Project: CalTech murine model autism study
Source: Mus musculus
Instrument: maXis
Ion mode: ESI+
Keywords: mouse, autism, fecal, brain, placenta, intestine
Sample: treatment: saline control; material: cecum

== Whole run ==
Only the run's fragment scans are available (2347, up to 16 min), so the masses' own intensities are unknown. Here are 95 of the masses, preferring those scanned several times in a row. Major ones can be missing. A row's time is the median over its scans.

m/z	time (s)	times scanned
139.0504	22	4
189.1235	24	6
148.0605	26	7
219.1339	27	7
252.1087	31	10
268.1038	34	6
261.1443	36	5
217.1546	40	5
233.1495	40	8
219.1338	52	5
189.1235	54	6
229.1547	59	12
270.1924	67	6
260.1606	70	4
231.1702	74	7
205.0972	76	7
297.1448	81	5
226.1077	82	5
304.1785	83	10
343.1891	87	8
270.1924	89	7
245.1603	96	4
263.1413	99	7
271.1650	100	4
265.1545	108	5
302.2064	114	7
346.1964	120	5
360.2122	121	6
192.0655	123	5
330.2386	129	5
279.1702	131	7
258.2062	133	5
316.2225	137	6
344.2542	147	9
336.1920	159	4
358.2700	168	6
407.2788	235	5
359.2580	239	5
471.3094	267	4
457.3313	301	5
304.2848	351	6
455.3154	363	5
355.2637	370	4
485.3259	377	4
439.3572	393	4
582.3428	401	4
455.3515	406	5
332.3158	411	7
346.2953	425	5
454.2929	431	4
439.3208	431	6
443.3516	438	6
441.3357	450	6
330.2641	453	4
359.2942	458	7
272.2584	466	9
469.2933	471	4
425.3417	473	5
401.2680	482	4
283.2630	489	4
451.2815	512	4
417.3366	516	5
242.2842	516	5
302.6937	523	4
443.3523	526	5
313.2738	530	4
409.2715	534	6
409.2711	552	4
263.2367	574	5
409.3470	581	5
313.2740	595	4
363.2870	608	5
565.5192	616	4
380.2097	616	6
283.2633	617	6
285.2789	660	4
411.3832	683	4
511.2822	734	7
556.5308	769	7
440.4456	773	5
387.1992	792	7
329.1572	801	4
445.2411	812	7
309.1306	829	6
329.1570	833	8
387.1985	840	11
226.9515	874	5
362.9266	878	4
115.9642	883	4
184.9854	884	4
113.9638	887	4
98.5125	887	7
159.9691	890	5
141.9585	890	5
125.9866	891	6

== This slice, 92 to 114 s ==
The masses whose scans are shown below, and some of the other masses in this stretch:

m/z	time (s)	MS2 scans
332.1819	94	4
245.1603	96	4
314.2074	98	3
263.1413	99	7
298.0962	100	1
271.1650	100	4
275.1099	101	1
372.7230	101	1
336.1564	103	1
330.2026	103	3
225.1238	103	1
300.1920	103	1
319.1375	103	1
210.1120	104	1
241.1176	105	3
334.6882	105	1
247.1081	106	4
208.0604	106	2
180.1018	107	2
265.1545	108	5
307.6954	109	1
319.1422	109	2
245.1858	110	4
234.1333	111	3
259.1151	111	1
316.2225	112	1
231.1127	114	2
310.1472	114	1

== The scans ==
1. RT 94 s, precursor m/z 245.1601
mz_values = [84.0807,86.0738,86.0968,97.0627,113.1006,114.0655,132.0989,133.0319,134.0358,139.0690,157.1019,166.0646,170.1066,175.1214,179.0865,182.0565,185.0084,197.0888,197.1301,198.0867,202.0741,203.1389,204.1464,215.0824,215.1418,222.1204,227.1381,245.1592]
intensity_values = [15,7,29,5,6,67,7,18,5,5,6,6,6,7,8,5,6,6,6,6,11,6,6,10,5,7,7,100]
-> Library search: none. No confident formula. Small ions: 114.0655 C4H8N3O+, 86.0968 C5H12N+, 84.0807 C5H10N+. Commonly read as 86.0968 (leucine or isoleucine immonium), 84.0807 (lysine or pipecolate immonium), though other structures fit.

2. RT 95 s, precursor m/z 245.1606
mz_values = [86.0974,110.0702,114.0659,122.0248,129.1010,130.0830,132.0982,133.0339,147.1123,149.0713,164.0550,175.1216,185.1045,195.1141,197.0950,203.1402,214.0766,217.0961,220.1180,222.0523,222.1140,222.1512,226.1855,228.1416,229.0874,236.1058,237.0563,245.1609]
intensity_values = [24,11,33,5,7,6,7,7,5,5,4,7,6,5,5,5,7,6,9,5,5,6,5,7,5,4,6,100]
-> Ion formula C10H21N4O3+; adduct and structure open. This scan alone may not settle the call.

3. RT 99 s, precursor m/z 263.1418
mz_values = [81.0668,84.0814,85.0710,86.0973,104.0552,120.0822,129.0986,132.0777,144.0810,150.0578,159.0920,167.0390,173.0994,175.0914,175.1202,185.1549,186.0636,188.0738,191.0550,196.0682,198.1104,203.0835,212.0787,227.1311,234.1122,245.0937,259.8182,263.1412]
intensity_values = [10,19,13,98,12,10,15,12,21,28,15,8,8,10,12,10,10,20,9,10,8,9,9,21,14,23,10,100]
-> Likely formula C11H22N2O3S ([M+H]+, ion C11H23N2O3S+). This scan alone may not settle the call.
Peak assignments:
84.0814: C5H10N+
86.0973: C5H12N+
144.0810: C10H10N+
150.0578: C5H12NO2S+
159.0920: C10H11N2+
173.0994: C9H17OS+
188.0738: C8H14NO2S+
263.1412: C11H23N2O3S+ (precursor)

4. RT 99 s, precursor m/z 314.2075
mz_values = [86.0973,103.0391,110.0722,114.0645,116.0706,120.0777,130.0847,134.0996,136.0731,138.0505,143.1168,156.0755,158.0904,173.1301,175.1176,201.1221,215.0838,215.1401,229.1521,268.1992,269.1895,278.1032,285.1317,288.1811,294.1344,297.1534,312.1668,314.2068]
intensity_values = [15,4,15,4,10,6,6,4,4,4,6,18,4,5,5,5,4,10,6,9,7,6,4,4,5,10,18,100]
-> Best ion formula, uncertain: C15H28N3O4+. This scan alone may not settle the call.

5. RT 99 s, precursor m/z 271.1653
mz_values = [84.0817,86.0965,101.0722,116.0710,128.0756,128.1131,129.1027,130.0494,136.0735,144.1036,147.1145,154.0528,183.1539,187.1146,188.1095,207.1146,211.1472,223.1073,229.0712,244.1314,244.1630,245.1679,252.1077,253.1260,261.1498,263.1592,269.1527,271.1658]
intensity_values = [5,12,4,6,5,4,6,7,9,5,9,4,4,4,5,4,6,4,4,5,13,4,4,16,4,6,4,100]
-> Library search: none. No confident formula. Small ions: 130.0494 C5H8NO3+, 129.1027 C6H13N2O+, 116.0710 C5H10NO2+, 86.0965 C5H12N+. Commonly read as 86.0965 (leucine or isoleucine immonium), though other structures fit.

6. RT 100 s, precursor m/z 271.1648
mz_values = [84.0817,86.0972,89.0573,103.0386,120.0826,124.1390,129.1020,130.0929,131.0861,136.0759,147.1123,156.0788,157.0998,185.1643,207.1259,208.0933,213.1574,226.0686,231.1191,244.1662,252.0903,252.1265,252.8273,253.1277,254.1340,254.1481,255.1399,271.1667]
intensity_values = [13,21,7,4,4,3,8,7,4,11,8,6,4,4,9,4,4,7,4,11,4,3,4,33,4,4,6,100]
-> Best ion formula, uncertain: C13H23N2O4+. This ion alone may not settle the call.

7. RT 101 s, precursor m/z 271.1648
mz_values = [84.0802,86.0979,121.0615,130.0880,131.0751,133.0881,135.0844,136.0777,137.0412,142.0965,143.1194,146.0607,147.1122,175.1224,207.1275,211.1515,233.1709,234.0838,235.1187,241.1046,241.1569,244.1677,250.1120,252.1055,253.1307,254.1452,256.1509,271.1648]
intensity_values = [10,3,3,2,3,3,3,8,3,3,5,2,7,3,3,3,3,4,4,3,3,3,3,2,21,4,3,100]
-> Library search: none. No confident formula. Small ions: 147.1122 C6H15N2O2+, 84.0802 C5H10N+. Commonly read as 84.0802 (lysine or pipecolate immonium), though other structures fit.

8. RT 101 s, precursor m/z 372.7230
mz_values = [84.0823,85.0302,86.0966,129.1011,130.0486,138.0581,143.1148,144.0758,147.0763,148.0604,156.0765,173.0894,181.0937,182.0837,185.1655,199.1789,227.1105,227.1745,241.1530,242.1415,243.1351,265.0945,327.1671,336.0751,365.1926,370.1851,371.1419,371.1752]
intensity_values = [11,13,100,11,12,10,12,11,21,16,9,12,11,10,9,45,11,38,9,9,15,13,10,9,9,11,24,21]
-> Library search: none. No confident formula. Small ions: 156.0765 C6H10N3O2+, 148.0604 C5H10NO4+, 147.0763 C5H11N2O3+, 86.0966 C5H12N+. Commonly read as 86.0966 (leucine or isoleucine immonium), though other structures fit.

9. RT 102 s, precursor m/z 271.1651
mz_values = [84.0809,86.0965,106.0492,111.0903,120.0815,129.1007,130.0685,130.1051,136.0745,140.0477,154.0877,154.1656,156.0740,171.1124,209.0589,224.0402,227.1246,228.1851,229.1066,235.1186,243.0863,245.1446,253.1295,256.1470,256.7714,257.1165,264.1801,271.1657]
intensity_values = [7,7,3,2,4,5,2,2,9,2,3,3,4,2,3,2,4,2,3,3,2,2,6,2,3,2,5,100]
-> Best ion formula, uncertain: C13H23N2O4+. This ion alone may not settle the call.

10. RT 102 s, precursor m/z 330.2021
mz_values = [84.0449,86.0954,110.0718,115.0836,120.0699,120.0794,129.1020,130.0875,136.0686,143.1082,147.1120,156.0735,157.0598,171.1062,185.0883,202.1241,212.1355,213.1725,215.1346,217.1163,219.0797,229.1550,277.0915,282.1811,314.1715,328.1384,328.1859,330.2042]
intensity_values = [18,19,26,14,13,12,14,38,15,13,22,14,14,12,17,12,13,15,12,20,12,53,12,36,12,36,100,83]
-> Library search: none. No confident formula. Small ions: 129.1020 C6H13N2O+, 84.0449 C4H6NO+. Commonly read as 84.0449 (glutamate or glutamine fragment), though other structures fit.

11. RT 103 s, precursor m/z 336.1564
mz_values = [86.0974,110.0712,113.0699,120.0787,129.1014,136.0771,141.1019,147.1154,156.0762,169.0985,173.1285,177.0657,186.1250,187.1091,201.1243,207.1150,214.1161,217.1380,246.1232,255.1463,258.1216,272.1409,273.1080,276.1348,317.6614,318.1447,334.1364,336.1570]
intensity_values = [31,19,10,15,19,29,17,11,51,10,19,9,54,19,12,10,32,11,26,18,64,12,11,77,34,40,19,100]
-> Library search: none. No confident formula. Precursor loses C2H4O2 to 276.1348, CH2O2 + H2O to 272.1409, C5H7NO3 to 207.1150. Small ions: 173.1285 C8H17N2O2+, 156.0762 C6H10N3O2+, 141.1019 C7H13N2O+, 110.0712 C5H8N3+. Commonly read as 110.0712 (histidine immonium), though other structures fit.

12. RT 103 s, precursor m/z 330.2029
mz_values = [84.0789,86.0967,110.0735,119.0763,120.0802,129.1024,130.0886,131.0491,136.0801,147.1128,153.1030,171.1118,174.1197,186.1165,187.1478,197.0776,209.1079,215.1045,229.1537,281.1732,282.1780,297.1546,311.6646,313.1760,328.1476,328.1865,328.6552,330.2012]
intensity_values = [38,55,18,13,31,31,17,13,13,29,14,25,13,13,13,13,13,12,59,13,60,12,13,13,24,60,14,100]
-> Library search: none. No confident formula. Precursor loses NH3 to 313.1760. Small ions: 147.1128 C6H15N2O2+, 129.1024 C6H13N2O+, 120.0802 C8H10N+, 86.0967 C5H12N+. Commonly read as 120.0802 (phenylalanine immonium), 86.0967 (leucine or isoleucine immonium), though other structures fit.

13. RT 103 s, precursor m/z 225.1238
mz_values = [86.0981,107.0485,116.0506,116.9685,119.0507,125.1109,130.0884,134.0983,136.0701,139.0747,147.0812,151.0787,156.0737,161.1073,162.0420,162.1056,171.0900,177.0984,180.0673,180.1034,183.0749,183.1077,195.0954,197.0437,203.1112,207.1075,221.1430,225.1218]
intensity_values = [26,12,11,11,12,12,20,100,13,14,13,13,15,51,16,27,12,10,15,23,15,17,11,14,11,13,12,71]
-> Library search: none. No confident formula. Precursor loses CH3NO to 180.1034, C2H7N to 180.0673, CH2O2 + H2O to 161.1073. Small ions: 161.1073 C10H13N2+.

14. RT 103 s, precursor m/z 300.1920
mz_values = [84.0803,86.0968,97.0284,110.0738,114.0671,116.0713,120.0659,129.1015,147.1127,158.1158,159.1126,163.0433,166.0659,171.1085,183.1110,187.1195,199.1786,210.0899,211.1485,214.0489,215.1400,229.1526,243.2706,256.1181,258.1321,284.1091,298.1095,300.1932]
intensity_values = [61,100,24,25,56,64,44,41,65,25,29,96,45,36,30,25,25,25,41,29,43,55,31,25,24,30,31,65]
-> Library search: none. No confident formula. Small ions: 159.1126 C7H15N2O2+, 147.1127 C6H15N2O2+, 120.0659 C4H10NO3+, 97.0284 C5H5O2+, 86.0968 C5H12N+, 84.0803 C5H10N+. Commonly read as 86.0968 (leucine or isoleucine immonium), 84.0803 (lysine or pipecolate immonium), though other structures fit.

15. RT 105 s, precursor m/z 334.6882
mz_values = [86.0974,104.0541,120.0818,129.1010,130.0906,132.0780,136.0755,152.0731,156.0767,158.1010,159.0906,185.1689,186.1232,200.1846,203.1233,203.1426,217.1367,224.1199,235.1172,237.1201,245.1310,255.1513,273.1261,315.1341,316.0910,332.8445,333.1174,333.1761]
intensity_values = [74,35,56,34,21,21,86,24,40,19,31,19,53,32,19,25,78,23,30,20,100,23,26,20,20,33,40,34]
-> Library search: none. No confident formula.

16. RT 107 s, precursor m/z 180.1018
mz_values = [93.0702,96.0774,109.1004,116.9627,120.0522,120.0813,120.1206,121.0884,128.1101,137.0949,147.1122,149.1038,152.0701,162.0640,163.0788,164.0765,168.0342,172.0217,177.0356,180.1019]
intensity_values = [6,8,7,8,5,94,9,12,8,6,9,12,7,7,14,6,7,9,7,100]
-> Likely formula C10H13NO2 ([M+H]+, ion C10H14NO2+).
Peak assignments:
93.0702: C7H9+
109.1004: C8H13+
120.0813: C8H10N+
121.0884: C8H11N+•
152.0701: C8H10NO2+
180.1019: C10H14NO2+ (precursor)
Chance of each structure for C10H13NO2 [M+H]+:
Methyl l-phenylalaninate, COC(=O)C(N)Cc1ccccc1, p=0.39
none of these, p=0.61

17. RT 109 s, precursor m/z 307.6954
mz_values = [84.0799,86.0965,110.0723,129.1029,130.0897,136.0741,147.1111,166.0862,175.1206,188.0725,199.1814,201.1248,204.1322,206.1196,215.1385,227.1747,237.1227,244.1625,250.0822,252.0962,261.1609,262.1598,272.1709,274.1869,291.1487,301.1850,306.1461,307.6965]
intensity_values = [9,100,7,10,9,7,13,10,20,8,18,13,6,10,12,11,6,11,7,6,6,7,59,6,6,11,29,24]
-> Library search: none. No confident formula. Small ions: 86.0965 C5H12N+. Commonly read as 86.0965 (leucine or isoleucine immonium), though other structures fit.

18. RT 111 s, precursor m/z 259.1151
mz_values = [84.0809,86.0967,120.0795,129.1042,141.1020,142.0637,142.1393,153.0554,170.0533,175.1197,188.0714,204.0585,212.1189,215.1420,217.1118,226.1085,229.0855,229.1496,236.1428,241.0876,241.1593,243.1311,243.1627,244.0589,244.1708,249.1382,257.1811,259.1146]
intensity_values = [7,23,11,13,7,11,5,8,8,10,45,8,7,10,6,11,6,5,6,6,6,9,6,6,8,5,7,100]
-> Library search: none. No confident formula. Small ions: 141.1020 C7H13N2O+, 86.0967 C5H12N+, 84.0809 C5H10N+. Commonly read as 86.0967 (leucine or isoleucine immonium), 84.0809 (lysine or pipecolate immonium), though other structures fit.

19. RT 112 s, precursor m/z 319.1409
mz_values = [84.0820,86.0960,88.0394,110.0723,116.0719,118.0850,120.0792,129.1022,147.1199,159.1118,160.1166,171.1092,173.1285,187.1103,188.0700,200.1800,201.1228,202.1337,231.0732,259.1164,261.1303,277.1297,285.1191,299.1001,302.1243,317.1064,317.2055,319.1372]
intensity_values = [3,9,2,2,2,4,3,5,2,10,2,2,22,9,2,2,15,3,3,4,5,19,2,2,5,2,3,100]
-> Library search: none. No confident formula. Precursor loses C2H2O to 277.1297. Small ions: 173.1285 C8H17N2O2+, 129.1022 C6H13N2O+, 88.0394 C3H6NO2+, 86.0960 C5H12N+. Commonly read as 86.0960 (leucine or isoleucine immonium), though other structures fit.

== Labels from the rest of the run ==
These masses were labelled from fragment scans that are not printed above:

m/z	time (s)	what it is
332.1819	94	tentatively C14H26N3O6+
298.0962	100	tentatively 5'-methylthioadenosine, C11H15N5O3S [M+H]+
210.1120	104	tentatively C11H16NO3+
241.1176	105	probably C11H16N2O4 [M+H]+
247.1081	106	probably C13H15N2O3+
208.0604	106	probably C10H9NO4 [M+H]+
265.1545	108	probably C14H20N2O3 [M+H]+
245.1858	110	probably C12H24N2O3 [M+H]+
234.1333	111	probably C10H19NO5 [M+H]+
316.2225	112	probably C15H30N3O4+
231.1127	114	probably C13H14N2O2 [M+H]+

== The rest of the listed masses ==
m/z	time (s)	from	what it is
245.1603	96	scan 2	probably C10H21N4O3+
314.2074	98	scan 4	tentatively C15H28N3O4+
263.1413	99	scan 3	probably C11H22N2O3S [M+H]+
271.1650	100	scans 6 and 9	tentatively C13H23N2O4+
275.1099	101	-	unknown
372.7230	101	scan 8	unknown
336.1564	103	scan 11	unknown
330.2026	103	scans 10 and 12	unknown
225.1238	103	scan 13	unknown
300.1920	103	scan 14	unknown
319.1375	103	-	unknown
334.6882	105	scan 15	unknown
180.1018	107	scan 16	probably C10H13NO2 [M+H]+
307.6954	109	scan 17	unknown
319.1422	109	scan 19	unknown
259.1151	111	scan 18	unknown
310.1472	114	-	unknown